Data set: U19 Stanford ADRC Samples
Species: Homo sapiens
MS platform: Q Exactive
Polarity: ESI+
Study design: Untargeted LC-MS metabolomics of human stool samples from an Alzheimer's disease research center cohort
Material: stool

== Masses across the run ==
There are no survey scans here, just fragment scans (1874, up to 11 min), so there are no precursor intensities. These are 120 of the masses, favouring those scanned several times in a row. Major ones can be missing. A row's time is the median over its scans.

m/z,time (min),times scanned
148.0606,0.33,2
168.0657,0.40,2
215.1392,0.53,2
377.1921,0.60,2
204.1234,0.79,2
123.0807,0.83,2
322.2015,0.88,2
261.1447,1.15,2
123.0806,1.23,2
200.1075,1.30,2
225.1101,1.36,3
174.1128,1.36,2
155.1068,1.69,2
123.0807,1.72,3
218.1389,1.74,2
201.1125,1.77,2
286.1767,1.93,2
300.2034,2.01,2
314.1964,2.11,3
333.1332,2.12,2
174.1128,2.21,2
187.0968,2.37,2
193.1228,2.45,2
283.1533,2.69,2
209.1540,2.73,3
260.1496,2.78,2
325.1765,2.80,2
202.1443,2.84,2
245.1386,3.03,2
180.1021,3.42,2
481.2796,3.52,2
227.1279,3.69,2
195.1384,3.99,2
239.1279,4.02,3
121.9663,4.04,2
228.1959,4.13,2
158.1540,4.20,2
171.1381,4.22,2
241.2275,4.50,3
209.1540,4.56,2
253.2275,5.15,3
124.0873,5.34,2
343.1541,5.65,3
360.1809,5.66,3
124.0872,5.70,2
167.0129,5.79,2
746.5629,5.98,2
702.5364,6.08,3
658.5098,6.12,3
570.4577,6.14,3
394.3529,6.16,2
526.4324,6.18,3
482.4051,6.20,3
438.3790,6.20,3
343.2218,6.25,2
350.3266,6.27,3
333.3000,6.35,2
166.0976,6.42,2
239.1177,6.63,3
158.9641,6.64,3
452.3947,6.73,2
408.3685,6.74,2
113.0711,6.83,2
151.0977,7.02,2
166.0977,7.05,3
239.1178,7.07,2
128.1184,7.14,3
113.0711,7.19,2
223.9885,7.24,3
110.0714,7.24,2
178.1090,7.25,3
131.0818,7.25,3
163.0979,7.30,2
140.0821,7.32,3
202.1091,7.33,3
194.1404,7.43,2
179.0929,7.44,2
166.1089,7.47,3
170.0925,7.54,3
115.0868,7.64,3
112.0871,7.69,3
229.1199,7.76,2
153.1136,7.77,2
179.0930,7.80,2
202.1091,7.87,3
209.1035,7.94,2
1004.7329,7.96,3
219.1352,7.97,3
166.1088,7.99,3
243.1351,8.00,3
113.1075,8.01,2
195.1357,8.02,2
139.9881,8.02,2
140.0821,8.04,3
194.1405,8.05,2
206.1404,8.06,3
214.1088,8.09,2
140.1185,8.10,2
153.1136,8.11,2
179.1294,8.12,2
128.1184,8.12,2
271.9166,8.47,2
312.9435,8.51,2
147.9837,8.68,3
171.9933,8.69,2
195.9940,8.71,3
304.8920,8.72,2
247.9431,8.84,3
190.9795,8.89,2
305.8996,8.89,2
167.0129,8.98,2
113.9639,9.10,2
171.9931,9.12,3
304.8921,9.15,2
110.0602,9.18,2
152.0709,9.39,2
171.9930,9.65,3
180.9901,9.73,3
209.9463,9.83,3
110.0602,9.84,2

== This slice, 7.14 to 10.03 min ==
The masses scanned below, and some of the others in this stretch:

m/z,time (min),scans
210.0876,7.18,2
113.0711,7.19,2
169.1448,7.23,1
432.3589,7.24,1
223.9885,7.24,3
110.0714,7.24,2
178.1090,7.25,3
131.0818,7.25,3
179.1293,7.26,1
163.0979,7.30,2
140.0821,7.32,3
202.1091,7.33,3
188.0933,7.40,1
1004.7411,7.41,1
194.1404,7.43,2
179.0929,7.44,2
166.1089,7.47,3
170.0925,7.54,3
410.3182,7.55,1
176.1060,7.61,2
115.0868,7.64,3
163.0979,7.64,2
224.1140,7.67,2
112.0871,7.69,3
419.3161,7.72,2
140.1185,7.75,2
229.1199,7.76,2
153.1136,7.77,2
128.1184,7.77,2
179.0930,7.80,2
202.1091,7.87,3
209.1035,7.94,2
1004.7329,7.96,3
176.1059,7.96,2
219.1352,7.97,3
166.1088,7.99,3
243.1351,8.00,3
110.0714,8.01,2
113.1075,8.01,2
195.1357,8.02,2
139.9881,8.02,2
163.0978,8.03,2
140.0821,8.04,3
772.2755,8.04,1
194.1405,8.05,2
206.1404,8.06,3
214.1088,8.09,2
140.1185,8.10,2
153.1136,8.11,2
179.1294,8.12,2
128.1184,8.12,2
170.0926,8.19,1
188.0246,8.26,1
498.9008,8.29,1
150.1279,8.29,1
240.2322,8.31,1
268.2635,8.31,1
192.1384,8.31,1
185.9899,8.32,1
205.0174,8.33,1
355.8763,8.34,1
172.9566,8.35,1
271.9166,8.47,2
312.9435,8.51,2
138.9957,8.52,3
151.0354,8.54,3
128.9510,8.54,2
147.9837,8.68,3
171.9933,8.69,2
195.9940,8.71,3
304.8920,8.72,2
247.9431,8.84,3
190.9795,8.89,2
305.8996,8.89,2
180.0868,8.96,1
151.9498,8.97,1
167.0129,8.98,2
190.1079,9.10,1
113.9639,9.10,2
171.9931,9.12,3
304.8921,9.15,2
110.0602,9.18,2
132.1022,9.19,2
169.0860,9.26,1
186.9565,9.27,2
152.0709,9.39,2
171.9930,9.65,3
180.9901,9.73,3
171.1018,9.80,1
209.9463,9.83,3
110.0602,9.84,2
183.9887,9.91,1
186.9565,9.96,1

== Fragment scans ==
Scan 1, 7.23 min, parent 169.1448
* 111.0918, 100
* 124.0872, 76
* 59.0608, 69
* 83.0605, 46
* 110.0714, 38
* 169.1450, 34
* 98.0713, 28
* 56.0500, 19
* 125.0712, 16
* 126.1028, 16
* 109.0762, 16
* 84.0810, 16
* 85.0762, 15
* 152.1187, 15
Likely formula C8H16N4 ([M+H]+, ion C8H17N4+). Confidence 0.80.
Peak formulas, by exact mass: 169.1450 C8H17N4+ precursor; 152.1187 C8H14N3+; 126.1028 C6H12N3+; 124.0872 C6H10N3+; 111.0918 C6H11N2+; 110.0714 C5H8N3+; 109.0762 C6H9N2+; 98.0713 C4H8N3+; 85.0762 C4H9N2+; 84.0810 C5H10N+; 83.0605 C4H7N2+; 59.0608 C2H7N2+; 56.0500 C3H6N+

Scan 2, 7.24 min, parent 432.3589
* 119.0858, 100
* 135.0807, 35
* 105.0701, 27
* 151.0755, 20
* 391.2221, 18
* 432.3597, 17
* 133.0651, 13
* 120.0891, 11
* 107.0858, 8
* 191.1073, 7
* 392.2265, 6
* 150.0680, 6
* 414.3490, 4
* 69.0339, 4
Ion C26H46N3O2+; neutral C26H45N3O2, RDBE 6; structure open.
Peak formulas, by exact mass: 432.3597 C26H46N3O2+ precursor; 414.3490 C26H44N3O+; 191.1073 C12H15O2+; 151.0755 C9H11O2+; 135.0807 C9H11O+; 133.0651 C9H9O+; 119.0858 C9H11+; 107.0858 C8H11+; 105.0701 C8H9+

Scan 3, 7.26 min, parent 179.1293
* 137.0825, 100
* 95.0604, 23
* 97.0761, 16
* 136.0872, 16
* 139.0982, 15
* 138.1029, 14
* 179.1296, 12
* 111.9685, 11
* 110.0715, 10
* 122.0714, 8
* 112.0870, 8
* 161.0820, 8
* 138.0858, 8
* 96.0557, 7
Ion formula C9H15N4+; adduct and structure open. Confidence 1.00.
Peak formulas, by exact mass: 179.1296 C9H15N4+ precursor; 139.0982 C6H11N4+; 138.1029 C7H12N3+; 137.0825 C6H9N4+; 136.0872 C7H10N3+; 122.0714 C6H8N3+; 112.0870 C5H10N3+; 110.0715 C5H8N3+; 97.0761 C5H9N2+; 96.0557 C4H6N3+; 95.0604 C5H7N2+

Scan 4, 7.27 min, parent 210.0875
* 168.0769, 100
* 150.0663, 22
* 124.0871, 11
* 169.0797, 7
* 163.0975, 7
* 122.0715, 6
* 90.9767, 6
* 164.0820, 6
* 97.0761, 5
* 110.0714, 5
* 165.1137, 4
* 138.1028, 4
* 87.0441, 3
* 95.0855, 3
Tentative composition C9H12N3O3+. Confidence 0.85.
Peak formulas, by exact mass: 168.0769 C7H10N3O2+; 164.0820 C8H10N3O+; 150.0663 C7H8N3O+; 124.0871 C6H10N3+; 122.0715 C6H8N3+; 110.0714 C5H8N3+; 97.0761 C5H9N2+

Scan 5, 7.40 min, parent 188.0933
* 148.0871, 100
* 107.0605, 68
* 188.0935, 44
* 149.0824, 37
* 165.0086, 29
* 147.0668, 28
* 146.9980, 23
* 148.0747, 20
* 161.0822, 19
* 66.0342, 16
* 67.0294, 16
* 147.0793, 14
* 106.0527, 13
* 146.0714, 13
Tentative composition C9H10N5+. May be an in-source fragment. Confidence 0.64.
Peak formulas, by exact mass: 188.0935 C9H10N5+ precursor; 161.0822 C8H9N4+; 149.0824 C7H9N4+; 148.0871 C8H10N3+; 148.0747 C7H8N4+•; 147.0793 C8H9N3+•; 147.0668 C7H7N4+; 146.0714 C8H8N3+; 107.0605 C6H7N2+; 106.0527 C6H6N2+•; 67.0294 C3H3N2+; 66.0342 C4H4N+

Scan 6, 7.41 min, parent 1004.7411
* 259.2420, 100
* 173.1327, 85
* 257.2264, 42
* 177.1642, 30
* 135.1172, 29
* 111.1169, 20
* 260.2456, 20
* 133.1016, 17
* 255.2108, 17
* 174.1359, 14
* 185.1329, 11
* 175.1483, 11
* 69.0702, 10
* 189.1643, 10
Fragments with one fitting formula: 173.1327 C13H17+, 135.1172 C10H15+, 133.1016 C10H13+, 111.1169 C8H15+, 69.0702 C5H9+. Formula: undetermined. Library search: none.

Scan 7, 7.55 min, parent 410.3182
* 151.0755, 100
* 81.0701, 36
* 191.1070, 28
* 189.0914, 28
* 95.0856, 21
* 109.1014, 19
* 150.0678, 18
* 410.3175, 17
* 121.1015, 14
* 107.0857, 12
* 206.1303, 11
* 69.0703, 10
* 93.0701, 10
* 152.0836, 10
The ion is best explained as C28H42O2+.
Peak formulas, by exact mass: 410.3175 C28H42O2+ precursor; 206.1303 C13H18O2+•; 191.1070 C12H15O2+; 189.0914 C12H13O2+; 151.0755 C9H11O2+; 150.0678 C9H10O2+•; 121.1015 C9H13+; 109.1014 C8H13+; 107.0857 C8H11+; 95.0856 C7H11+; 93.0701 C7H9+; 81.0701 C6H9+; 69.0703 C5H9+

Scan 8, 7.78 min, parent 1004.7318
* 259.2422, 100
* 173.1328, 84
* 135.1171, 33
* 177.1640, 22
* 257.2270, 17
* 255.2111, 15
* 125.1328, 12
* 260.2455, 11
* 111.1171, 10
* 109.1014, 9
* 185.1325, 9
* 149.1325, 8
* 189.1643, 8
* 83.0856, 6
Tentative composition C65H98NO7+. Confidence 0.54.
Peak formulas, by exact mass: 259.2422 C19H31+; 257.2270 C19H29+; 255.2111 C19H27+; 189.1643 C14H21+; 185.1325 C14H17+; 177.1640 C13H21+; 173.1328 C13H17+; 149.1325 C11H17+; 135.1171 C10H15+; 125.1328 C9H17+; 111.1171 C8H15+; 109.1014 C8H13+; 83.0856 C6H11+

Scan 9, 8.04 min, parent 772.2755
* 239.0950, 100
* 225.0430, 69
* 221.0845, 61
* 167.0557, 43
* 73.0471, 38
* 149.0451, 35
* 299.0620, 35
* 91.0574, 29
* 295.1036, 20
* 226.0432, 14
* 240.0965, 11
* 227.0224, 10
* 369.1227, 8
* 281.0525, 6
Likely siloxane background ion. Confidence 0.95.

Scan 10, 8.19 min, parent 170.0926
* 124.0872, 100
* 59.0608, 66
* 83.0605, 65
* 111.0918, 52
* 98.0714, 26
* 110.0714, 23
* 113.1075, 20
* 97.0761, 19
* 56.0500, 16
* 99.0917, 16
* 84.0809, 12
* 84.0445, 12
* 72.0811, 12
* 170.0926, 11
Likely formula C7H11N3O2 ([M+H]+, ion C7H12N3O2+). Confidence 0.78.
Structure candidates, most likely first: 6% 1-Methyl-L-histidine, Cn1cnc(CC(N)C(=O)O)c1 as [M+H]+; 6% 3-methylhistidine, C[n+]1c[nH]cc1CC(N)C(=O)O as [M+H]+; 4% 2-(1H-imidazol-5-ylmethylamino)propanoic acid, CC(NCc1cnc[nH]1)C(=O)O as [M+H]+; 84% something else
Peak formulas, by exact mass: 170.0926 C7H12N3O2+ precursor; 124.0872 C6H10N3+; 111.0918 C6H11N2+; 110.0714 C5H8N3+; 99.0917 C5H11N2+; 98.0714 C4H8N3+; 97.0761 C5H9N2+; 84.0809 C5H10N+; 84.0445 C4H6NO+; 83.0605 C4H7N2+; 72.0811 C4H10N+; 59.0608 C2H7N2+; 56.0500 C3H6N+

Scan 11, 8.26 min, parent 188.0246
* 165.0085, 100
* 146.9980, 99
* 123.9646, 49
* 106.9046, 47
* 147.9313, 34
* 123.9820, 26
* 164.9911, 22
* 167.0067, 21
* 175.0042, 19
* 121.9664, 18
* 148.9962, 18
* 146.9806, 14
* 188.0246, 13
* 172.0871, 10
Reads as iron adduct ion (FeC5H12N2O2+). Confidence 0.65.

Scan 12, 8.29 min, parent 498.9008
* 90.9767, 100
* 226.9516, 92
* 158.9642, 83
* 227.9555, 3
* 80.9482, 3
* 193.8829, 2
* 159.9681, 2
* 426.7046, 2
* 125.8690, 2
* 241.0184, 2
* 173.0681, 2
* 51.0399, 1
Likely salt cluster ion. Confidence 0.96.

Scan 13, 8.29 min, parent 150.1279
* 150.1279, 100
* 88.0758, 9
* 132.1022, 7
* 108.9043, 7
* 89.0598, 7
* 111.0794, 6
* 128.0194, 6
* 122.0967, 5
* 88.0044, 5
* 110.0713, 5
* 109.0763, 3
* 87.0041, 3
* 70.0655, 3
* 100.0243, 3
Tentative composition C10H16N+.

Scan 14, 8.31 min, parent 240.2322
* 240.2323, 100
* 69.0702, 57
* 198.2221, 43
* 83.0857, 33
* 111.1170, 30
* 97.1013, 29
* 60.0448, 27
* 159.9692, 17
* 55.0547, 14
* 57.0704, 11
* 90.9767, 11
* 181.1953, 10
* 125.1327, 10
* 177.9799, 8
Ion formula C15H30NO+; adduct and structure open. Confidence 1.00.
Peak formulas, by exact mass: 240.2323 C15H30NO+ precursor; 198.2221 C13H28N+; 181.1953 C13H25+; 125.1327 C9H17+; 111.1170 C8H15+; 97.1013 C7H13+; 83.0857 C6H11+; 69.0702 C5H9+; 60.0448 C2H6NO+; 57.0704 C4H9+; 55.0547 C4H7+

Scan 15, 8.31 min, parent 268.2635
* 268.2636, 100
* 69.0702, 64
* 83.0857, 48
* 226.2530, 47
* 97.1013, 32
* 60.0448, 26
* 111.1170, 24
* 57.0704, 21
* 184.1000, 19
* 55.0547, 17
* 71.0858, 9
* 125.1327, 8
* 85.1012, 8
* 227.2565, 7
Tentative composition C17H34NO+. Confidence 0.88.
Peak formulas, by exact mass: 268.2636 C17H34NO+ precursor; 226.2530 C15H32N+; 125.1327 C9H17+; 111.1170 C8H15+; 97.1013 C7H13+; 85.1012 C6H13+; 83.0857 C6H11+; 71.0858 C5H11+; 69.0702 C5H9+; 60.0448 C2H6NO+; 57.0704 C4H9+; 55.0547 C4H7+

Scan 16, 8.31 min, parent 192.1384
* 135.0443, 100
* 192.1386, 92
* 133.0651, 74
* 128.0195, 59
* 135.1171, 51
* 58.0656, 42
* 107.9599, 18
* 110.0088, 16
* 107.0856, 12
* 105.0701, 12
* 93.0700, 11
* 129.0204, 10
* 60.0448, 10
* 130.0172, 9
Tentative composition C12H18NO+. The call may need more than this one scan. Confidence 0.76.
Peak formulas, by exact mass: 192.1386 C12H18NO+ precursor; 135.1171 C10H15+; 133.0651 C9H9O+; 107.0856 C8H11+; 105.0701 C8H9+; 93.0700 C7H9+; 60.0448 C2H6NO+; 58.0656 C3H8N+

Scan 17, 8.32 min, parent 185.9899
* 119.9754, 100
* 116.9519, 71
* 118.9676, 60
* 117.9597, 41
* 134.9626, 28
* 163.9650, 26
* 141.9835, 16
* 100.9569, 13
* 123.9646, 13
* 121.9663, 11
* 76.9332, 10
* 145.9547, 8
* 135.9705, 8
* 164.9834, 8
Likely inorganic or metal-containing ion. Confidence 0.80.

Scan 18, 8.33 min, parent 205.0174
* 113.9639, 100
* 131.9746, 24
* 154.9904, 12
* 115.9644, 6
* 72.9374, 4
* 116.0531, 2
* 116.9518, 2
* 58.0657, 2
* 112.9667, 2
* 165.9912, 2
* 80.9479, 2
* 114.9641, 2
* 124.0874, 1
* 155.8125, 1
Likely inorganic or metal-containing ion. Confidence 0.80.

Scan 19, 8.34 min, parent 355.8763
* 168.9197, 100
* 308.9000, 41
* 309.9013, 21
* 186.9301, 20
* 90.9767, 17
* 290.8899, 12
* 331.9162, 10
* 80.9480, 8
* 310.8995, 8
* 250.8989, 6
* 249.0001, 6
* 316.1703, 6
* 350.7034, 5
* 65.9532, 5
Likely inorganic or metal-containing ion. Confidence 0.80.

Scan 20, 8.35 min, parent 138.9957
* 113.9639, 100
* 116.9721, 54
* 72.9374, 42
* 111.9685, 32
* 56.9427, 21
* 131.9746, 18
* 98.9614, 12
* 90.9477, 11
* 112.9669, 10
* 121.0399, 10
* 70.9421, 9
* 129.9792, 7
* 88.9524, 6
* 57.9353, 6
Likely inorganic or metal-containing ion. Confidence 0.80.

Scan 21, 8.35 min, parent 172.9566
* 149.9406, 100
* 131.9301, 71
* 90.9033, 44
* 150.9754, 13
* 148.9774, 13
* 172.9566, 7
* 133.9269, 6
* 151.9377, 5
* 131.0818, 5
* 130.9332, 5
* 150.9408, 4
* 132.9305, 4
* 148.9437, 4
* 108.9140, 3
Likely inorganic or metal-containing ion. Confidence 0.80.

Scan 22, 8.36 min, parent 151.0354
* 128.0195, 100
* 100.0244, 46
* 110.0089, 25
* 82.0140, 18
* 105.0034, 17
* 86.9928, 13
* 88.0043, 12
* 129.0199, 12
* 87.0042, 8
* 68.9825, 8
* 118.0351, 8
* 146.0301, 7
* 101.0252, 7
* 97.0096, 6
Reads as magnesium adduct ion (MgC5H7N2O2+). Confidence 0.79.

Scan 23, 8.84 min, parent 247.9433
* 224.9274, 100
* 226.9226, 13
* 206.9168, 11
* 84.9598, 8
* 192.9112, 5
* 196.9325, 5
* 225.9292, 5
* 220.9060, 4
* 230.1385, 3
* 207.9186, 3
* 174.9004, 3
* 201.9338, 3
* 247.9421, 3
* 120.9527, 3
Likely inorganic or metal-containing ion. Confidence 0.80.

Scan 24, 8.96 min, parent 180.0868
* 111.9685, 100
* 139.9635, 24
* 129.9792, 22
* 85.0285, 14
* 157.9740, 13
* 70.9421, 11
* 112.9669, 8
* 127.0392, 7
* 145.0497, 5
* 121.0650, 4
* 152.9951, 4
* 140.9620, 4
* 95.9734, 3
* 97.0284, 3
Ion formula C6H14NO5+; adduct and structure open. This scan alone may not settle the call. Much of the strong signal is not assigned to this ion.

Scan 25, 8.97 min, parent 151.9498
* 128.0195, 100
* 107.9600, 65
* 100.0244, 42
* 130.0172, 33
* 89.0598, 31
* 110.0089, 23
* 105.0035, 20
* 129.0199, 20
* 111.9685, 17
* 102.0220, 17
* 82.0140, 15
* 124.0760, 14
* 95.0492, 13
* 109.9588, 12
Neutral losses: CO2 to 107.9600. Formula: undetermined. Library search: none.

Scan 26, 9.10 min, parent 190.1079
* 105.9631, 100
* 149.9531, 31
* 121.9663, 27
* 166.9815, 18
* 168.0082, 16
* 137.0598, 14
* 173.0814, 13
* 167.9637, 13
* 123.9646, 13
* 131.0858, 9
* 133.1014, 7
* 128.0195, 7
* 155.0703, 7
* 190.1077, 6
Tentative composition C8H16NO4+. Much of the strong signal is not assigned to this ion.

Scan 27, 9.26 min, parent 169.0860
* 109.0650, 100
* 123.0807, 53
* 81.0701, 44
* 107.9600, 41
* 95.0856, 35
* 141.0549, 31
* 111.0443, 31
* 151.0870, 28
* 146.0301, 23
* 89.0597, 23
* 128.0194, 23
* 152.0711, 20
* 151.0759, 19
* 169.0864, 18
Ion formula C9H13O3+; adduct and structure open. Confidence 1.00.
Peak formulas, by exact mass: 169.0864 C9H13O3+ precursor; 151.0759 C9H11O2+; 141.0549 C7H9O3+; 123.0807 C8H11O+; 111.0443 C6H7O2+; 109.0650 C7H9O+; 95.0856 C7H11+; 89.0597 C4H9O2+; 81.0701 C6H9+

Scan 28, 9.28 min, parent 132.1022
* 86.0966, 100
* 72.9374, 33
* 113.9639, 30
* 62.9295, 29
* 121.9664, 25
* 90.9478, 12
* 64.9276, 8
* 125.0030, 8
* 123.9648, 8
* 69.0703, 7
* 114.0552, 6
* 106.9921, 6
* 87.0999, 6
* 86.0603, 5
Likely formula C6H13NO2 ([M+H]+, ion C6H14NO2+). Much of the strong signal is not assigned to this ion.

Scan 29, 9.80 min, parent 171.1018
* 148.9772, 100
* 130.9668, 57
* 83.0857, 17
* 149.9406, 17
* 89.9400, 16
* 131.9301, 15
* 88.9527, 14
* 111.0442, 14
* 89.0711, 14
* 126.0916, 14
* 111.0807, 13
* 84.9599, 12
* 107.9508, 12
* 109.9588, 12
Likely formula C9H14O3 ([M+H]+, ion C9H15O3+). Much of the strong signal is not assigned to this ion.

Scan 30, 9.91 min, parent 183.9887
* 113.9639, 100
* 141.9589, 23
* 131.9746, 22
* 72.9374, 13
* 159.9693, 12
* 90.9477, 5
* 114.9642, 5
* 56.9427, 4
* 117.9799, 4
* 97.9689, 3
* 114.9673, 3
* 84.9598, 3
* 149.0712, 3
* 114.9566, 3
Likely inorganic or metal-containing ion. Confidence 0.80.

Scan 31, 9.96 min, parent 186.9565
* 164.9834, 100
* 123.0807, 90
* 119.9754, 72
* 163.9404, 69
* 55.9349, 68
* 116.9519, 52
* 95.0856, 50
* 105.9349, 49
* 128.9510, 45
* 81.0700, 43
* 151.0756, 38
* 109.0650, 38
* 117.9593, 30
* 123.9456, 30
Likely inorganic or metal-containing ion. Confidence 0.80.

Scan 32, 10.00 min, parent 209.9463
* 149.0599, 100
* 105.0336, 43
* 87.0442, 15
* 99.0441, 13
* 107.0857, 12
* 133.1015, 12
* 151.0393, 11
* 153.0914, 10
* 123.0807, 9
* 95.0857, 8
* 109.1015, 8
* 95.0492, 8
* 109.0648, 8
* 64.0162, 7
Formula: undetermined. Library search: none.

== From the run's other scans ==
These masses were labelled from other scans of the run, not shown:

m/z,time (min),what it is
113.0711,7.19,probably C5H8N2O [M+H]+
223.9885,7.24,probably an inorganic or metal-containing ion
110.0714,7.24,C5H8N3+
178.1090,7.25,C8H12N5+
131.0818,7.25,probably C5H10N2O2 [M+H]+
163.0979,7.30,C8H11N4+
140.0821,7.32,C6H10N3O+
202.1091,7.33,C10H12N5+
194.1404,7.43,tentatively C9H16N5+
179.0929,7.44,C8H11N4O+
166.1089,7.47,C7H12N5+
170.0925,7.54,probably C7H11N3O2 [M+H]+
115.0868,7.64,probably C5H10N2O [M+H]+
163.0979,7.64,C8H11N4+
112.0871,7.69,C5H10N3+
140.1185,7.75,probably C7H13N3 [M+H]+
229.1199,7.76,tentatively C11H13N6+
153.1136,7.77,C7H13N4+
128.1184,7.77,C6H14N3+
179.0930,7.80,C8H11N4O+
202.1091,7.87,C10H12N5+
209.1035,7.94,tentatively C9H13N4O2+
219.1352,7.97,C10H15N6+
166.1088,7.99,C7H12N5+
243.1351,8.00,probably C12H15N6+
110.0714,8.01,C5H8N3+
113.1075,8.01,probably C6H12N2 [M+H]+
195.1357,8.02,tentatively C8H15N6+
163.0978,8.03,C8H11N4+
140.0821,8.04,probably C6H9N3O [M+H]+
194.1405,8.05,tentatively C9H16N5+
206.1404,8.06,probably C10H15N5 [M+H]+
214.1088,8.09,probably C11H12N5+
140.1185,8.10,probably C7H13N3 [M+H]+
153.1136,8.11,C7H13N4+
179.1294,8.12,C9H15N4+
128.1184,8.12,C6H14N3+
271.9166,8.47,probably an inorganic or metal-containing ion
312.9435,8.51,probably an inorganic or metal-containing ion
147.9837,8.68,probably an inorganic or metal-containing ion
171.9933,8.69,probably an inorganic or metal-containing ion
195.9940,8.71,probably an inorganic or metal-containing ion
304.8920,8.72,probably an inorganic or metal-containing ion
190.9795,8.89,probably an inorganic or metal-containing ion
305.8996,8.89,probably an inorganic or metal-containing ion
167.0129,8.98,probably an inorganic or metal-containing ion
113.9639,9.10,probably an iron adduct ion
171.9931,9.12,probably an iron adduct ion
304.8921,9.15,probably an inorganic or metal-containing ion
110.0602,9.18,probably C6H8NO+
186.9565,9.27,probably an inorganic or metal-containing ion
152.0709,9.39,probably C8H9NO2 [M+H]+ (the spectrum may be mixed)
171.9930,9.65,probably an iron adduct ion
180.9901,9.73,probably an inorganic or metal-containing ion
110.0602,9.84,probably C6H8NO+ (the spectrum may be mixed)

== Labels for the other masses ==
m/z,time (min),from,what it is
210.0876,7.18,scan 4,tentatively C9H12N3O3+
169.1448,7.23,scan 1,probably C8H16N4 [M+H]+
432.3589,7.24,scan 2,C26H46N3O2+
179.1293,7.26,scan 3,C9H15N4+
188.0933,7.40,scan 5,tentatively C9H10N5+
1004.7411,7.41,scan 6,unknown
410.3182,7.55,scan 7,C28H42O2+
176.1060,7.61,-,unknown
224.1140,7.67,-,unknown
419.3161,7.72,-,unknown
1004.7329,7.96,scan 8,tentatively C65H98NO7+
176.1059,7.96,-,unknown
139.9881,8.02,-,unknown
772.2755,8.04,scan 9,probably a siloxane background ion
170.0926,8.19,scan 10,probably C7H11N3O2 [M+H]+
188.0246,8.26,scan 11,probably an iron adduct ion
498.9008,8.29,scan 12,probably a salt cluster ion
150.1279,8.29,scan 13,tentatively C10H16N+
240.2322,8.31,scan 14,C15H30NO+
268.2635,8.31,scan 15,tentatively C17H34NO+
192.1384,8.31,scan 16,tentatively C12H18NO+
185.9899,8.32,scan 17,probably an inorganic or metal-containing ion
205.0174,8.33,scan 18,probably an inorganic or metal-containing ion
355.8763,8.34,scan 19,probably an inorganic or metal-containing ion
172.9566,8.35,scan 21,probably an inorganic or metal-containing ion
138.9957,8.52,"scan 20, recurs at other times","probably an inorganic or metal-containing ion (perhaps background, or a peak's tail)"
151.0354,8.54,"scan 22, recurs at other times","probably a magnesium adduct ion (perhaps background, or a peak's tail)"
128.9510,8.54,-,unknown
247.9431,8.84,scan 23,probably an inorganic or metal-containing ion
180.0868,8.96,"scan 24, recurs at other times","probably C6H14NO5+ (the spectrum may be mixed) (perhaps background, or a peak's tail)"
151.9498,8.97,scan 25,unknown
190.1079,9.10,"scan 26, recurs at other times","tentatively C8H16NO4+ (the spectrum may be mixed) (perhaps background, or a peak's tail)"
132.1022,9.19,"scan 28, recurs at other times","probably C6H13NO2 [M+H]+ (the spectrum may be mixed) (perhaps background, or a peak's tail)"
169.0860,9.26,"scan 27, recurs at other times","C9H13O3+ (perhaps background, or a peak's tail)"
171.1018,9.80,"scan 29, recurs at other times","probably C9H14O3 [M+H]+ (the spectrum may be mixed) (perhaps background, or a peak's tail)"
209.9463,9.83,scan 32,unknown
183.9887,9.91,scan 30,probably an inorganic or metal-containing ion
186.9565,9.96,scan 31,probably an inorganic or metal-containing ion